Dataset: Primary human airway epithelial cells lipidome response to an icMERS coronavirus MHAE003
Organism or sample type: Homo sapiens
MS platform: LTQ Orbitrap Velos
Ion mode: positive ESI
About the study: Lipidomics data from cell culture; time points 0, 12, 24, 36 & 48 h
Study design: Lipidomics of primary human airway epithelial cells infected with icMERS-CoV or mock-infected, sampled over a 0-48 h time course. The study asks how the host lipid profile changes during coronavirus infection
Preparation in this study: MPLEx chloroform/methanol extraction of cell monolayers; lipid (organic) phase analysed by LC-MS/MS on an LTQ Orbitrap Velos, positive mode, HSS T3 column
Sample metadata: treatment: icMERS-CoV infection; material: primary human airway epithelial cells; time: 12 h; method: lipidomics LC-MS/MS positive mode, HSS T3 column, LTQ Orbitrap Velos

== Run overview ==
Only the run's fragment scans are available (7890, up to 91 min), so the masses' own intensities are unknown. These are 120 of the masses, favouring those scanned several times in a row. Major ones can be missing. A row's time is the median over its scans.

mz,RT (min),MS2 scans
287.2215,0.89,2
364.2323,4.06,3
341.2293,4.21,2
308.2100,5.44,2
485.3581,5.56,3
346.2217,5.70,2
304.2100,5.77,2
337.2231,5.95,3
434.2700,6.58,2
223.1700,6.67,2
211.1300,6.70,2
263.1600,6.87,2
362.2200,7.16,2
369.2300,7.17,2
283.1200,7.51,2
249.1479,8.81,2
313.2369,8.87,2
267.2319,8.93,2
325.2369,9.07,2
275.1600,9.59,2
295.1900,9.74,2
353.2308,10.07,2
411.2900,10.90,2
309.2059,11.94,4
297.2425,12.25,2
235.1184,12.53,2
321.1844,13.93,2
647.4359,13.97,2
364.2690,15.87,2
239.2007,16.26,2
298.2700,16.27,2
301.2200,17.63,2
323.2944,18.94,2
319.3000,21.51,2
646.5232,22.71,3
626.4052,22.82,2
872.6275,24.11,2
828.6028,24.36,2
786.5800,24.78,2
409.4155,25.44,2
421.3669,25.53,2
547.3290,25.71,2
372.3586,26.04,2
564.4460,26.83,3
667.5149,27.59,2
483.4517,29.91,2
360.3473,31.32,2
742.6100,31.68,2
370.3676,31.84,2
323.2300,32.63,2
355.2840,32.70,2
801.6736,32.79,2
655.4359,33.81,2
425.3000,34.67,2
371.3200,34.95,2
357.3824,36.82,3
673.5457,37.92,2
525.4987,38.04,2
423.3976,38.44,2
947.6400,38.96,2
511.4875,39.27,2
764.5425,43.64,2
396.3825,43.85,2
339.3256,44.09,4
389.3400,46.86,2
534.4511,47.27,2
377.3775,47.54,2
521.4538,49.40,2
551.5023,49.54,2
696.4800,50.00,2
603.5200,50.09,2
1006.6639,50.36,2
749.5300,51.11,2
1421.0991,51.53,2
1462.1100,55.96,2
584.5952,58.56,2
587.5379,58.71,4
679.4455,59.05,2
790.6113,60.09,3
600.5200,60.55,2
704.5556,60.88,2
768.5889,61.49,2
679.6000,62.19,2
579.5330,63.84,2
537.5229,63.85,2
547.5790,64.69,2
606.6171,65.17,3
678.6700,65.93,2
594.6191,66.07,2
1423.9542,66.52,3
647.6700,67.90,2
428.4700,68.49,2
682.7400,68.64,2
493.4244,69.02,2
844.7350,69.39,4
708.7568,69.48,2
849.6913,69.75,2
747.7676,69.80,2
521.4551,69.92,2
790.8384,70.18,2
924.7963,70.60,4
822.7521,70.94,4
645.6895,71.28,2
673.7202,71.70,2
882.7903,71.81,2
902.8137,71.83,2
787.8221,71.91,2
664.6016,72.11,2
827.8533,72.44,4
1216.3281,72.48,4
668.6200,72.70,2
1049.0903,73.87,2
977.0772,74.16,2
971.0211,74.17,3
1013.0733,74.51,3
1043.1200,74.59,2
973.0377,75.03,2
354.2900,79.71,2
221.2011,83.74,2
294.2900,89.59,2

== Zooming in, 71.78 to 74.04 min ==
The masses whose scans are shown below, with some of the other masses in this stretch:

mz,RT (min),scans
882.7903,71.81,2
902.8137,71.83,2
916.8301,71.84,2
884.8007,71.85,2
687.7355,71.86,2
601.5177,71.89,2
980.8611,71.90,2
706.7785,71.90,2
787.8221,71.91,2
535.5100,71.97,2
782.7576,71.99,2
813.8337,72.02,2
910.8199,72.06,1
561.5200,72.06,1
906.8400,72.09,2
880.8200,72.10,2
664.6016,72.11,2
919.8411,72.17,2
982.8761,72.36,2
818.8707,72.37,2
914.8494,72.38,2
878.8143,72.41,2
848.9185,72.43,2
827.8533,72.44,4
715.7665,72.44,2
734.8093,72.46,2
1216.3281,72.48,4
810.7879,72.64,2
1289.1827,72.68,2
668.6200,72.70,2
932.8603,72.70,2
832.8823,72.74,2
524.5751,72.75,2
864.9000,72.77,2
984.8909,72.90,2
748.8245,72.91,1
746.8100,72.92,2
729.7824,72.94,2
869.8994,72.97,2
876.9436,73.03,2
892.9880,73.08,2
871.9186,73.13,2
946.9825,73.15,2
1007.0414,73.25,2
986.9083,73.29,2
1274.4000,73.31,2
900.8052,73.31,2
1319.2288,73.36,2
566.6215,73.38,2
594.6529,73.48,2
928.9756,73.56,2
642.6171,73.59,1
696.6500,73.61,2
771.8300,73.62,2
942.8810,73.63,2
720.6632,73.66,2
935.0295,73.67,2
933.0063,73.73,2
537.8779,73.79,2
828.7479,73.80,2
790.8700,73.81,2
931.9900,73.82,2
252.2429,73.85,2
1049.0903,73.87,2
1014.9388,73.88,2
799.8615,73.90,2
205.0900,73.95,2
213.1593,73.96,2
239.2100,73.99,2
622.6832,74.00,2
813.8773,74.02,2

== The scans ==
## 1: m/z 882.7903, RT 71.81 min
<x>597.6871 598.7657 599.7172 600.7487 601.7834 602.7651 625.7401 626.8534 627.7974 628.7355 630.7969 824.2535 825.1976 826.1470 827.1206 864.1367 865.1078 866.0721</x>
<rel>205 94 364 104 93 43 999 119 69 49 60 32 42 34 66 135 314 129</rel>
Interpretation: Tentative composition C57H104NO5+. This scan alone may not settle the call.

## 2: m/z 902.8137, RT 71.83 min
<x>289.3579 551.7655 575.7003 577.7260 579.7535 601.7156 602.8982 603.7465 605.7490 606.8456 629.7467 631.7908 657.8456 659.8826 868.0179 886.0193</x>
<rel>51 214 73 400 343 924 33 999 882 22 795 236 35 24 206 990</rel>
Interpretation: The ion is C57H108NO6+.

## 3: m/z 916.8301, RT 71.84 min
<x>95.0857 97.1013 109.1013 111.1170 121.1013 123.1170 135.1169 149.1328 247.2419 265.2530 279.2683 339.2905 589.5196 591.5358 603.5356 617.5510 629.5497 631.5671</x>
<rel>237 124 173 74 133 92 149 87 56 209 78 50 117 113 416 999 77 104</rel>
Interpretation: Assigned product ions: 617.5510 C40H73O4+, 603.5356 C39H71O4+, 265.2530 C18H33O+, 135.1169 C10H15+, 109.1013 C8H13+, 95.0857 C7H11+. triacylglycerol; TG 55:3; C58H106O6; [M+NH4]+.

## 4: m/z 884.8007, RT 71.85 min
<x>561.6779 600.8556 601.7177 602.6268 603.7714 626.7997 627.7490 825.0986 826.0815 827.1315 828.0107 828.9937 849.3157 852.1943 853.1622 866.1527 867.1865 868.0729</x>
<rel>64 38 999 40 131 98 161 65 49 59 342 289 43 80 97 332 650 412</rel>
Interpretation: Tentative composition C57H106NO5+. This scan alone may not settle the call.

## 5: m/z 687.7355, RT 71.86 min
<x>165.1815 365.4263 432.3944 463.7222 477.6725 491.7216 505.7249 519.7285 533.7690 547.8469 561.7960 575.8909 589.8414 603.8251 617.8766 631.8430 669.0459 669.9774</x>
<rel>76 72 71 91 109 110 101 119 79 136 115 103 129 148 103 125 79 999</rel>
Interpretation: Reads as inorganic or metal-containing ion.

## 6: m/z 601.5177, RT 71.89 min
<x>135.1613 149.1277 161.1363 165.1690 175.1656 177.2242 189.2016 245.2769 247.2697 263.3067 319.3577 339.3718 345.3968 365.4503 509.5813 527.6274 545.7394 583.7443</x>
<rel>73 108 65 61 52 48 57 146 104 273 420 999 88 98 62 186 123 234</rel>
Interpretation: Tentative composition C39H69O4+. This scan alone may not settle the call.

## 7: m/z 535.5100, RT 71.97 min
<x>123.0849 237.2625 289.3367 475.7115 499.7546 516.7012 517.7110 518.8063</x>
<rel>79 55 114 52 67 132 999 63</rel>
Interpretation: Reads as inorganic or metal-containing ion.

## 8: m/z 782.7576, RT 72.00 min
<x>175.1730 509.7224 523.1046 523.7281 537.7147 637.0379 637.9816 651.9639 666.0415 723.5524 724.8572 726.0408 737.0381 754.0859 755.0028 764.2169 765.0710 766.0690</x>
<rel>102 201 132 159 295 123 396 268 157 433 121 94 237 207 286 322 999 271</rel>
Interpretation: Tentative composition C49H100NO5+. This scan alone may not settle the call.

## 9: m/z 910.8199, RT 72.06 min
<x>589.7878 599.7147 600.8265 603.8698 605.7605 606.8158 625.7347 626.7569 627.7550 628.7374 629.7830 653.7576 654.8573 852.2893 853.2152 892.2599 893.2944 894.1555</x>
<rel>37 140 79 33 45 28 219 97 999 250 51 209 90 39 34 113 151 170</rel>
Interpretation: Tentative composition C59H108NO5+. This scan alone may not settle the call.

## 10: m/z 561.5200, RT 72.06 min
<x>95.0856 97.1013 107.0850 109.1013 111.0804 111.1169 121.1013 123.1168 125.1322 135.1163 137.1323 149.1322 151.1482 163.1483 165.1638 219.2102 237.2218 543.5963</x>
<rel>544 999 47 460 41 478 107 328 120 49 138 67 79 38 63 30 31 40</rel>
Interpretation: Low-mass fragments fit 123.1168 C9H15+, 111.1169 C8H15+, 109.1013 C8H13+, 97.1013 C7H13+, 95.0856 C7H11+. Tentative formulas, best first: C32H69N2O5+, score 0.35. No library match.

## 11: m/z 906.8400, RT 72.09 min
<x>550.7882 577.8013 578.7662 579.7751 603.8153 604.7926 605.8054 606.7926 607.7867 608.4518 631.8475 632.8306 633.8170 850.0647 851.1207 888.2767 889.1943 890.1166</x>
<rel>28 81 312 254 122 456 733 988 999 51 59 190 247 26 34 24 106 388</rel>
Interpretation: Tentative composition C57H110NO6+. What was isolated is the M+2 isotope of that ion.

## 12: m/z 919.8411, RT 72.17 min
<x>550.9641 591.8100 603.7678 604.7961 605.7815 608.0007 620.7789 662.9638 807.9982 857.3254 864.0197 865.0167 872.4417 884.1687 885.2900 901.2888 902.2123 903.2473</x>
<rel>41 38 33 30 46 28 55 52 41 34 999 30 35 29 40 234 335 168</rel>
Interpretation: Tentative composition C57H111N2O6+. Another ion of the same compound would help confirm this.

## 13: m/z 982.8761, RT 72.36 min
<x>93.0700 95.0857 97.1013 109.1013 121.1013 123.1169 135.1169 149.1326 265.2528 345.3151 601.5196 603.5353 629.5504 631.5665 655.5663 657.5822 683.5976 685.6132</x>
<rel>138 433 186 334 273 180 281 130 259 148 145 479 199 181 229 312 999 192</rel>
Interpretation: Assigned ions: 683.5976 C45H79O4+, 603.5353 C39H71O4+, 109.1013 C8H13+, 95.0857 C7H11+. Lipid: TG 60:5 (C63H112O6, [M+NH4]+).

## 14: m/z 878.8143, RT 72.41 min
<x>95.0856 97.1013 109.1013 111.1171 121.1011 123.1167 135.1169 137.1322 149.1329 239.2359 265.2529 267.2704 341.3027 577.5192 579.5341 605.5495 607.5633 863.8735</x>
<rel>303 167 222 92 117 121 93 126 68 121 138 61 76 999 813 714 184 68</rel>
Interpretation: Assigned product ions: 579.5341 C37H71O4+, 577.5192 C37H69O4+. [M+NH4]+ of TG 52:1, C55H104O6 (rule-based lipid annotation).

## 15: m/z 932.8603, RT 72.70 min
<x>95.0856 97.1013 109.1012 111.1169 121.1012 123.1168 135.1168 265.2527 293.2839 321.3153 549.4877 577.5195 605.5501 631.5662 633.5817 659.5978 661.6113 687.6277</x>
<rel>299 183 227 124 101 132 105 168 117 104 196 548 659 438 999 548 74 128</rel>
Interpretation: Fragment formulas: 659.5978 C43H79O4+, 633.5817 C41H77O4+, 631.5662 C41H75O4+, 605.5501 C39H73O4+, 577.5195 C37H69O4+, 95.0856 C7H11+. [M+NH4]+ of TG 56:2, C59H110O6 (rule-based lipid annotation). Sum composition; the individual chains are not resolved.

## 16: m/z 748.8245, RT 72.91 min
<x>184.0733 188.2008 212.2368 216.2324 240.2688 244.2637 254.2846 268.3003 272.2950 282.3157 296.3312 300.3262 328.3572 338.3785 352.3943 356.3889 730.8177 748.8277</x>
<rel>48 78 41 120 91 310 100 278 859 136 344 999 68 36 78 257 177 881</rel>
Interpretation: Fragments: 300.3262 C19H42NO+, 296.3312 C20H42N+, 272.2950 C17H38NO+. Formula only (level 4): ion C51H106NO+; adduct uncertain.

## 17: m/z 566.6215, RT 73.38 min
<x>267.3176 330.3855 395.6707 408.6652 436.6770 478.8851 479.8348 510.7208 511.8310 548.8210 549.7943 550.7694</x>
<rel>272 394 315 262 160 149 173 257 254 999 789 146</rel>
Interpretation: Reads as inorganic or metal-containing ion.

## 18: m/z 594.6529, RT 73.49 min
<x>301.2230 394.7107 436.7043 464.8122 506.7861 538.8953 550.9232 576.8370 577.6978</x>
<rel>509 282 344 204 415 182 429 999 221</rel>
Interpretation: The ion is C40H84NO+. This scan alone may not settle the call.

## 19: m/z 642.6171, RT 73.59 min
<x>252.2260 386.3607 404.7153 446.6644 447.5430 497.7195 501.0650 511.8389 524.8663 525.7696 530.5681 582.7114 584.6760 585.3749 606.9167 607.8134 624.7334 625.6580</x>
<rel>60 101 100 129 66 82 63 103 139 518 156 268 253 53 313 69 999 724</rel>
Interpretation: Tentative composition C43H80NO2+.

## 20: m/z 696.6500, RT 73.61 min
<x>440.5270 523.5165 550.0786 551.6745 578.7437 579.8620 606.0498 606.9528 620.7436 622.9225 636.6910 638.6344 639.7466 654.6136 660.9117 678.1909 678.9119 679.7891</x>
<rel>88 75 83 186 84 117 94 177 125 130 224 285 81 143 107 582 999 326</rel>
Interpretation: Tentative composition C43H86NO5+.

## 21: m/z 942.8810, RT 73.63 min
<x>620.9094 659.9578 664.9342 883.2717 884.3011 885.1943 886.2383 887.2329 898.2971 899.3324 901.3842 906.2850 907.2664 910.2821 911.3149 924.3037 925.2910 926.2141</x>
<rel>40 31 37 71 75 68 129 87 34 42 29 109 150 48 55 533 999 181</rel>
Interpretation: Tentative composition C61H116NO5+. This scan alone may not settle the call.

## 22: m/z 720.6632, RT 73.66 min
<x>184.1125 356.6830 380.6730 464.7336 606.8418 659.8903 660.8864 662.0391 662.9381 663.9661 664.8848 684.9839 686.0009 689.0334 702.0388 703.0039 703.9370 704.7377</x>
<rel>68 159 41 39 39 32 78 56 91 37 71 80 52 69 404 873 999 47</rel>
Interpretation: Tentative composition C49H86NO2+. This scan alone may not settle the call.

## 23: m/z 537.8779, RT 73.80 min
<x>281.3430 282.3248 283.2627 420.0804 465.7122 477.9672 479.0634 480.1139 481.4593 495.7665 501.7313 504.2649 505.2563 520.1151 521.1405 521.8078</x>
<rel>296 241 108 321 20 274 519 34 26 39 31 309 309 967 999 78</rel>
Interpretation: Reads as inorganic or metal-containing ion. This scan alone may not settle the call.

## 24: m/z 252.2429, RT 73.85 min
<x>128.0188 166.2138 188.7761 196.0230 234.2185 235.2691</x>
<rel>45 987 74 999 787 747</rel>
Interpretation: The ion is C15H30N3+. This scan alone may not settle the call. Some main peaks are unassigned, so the spectrum may be mixed.

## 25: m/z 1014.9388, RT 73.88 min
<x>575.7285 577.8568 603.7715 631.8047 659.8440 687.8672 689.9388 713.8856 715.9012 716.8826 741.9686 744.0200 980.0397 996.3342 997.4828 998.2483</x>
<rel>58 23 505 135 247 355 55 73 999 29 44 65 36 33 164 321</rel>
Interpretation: The ion is C65H124NO6+. This scan alone may not settle the call.

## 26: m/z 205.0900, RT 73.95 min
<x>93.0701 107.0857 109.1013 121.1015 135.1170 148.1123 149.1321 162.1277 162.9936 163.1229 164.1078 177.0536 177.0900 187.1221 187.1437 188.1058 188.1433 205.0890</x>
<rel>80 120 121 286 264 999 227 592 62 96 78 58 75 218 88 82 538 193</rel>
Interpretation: Low-mass fragments fit 109.1013 C8H13+. No formula scored well. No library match.

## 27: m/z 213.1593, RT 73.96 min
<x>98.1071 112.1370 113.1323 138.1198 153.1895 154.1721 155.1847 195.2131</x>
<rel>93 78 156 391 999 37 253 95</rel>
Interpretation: Tentative composition C11H21N2O2+. Some main peaks are unassigned, so the spectrum may be mixed.

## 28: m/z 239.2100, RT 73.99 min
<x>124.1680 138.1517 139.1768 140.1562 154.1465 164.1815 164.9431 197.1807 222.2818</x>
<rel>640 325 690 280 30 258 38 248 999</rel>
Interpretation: The ion is C14H27N2O+. This scan alone may not settle the call. Some main peaks are unassigned, so the spectrum may be mixed.

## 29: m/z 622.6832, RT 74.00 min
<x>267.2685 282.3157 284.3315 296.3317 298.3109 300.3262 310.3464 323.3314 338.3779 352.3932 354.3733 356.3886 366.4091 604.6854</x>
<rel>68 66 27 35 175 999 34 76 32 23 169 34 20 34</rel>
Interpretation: Fragments: 354.3733 C23H48NO+, 323.3314 C22H43O+, 300.3262 C19H42NO+, 298.3109 C19H40NO+, 282.3157 C19H40N+, 267.2685 C18H35O+. Tentative composition C42H88NO+.

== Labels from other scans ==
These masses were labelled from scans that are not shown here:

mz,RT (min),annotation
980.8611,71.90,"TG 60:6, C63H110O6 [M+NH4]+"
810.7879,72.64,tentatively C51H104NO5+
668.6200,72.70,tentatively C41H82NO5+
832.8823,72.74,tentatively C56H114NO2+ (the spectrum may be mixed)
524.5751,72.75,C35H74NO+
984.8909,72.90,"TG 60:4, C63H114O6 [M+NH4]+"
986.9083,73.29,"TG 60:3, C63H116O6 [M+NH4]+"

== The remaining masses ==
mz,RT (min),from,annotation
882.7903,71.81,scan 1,tentatively C57H104NO5+
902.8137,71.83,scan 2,probably C57H108NO6+
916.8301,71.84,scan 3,"TG 55:3, C58H106O6 [M+NH4]+"
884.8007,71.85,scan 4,tentatively C57H106NO5+
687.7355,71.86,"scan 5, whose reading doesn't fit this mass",unlabelled
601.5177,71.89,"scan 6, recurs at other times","tentatively C39H69O4+ (perhaps background, or a peak's tail)"
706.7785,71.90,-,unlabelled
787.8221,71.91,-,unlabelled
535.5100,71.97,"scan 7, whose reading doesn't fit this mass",unlabelled
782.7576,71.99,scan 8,tentatively C49H100NO5+
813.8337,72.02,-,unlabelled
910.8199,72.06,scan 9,tentatively C59H108NO5+
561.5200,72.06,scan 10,unlabelled
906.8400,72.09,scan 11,perhaps an isotope peak of C57H110NO6+
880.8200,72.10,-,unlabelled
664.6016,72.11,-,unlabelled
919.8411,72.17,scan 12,tentatively C57H111N2O6+
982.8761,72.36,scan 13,"TG 60:5, C63H112O6 [M+NH4]+"
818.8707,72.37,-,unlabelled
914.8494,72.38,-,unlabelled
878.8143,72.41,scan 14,"TG 52:1, C55H104O6 [M+NH4]+"
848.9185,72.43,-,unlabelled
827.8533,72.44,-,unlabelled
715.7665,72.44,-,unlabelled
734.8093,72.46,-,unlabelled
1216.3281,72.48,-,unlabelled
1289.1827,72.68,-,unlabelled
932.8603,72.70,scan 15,"TG 56:2, C59H110O6 [M+NH4]+"
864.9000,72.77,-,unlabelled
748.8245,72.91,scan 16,C51H106NO+
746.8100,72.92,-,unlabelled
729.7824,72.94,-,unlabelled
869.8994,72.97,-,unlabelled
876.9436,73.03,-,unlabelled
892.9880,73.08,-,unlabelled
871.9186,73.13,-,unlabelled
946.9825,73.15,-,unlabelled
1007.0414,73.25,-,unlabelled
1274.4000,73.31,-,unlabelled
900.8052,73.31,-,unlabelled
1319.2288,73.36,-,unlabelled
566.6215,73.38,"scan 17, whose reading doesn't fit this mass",unlabelled
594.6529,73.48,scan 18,probably C40H84NO+
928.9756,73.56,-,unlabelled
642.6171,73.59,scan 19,tentatively C43H80NO2+
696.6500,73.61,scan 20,tentatively C43H86NO5+
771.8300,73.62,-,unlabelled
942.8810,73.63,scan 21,tentatively C61H116NO5+
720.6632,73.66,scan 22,tentatively C49H86NO2+
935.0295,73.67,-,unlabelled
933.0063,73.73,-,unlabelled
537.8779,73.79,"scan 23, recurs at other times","probably an inorganic or metal-containing ion (perhaps background, or a peak's tail)"
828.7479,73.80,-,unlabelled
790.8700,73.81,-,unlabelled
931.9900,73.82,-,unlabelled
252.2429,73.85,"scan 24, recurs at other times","probably C15H30N3+ (the spectrum may be mixed) (perhaps background, or a peak's tail)"
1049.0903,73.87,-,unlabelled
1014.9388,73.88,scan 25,probably C65H124NO6+
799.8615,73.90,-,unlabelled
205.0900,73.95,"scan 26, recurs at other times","unlabelled (perhaps background, or a peak's tail)"
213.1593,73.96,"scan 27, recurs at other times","tentatively C11H21N2O2+ (the spectrum may be mixed) (perhaps background, or a peak's tail)"
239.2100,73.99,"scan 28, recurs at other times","probably C14H27N2O+ (the spectrum may be mixed) (perhaps background, or a peak's tail)"
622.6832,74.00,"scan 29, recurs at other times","tentatively C42H88NO+ (perhaps background, or a peak's tail)"
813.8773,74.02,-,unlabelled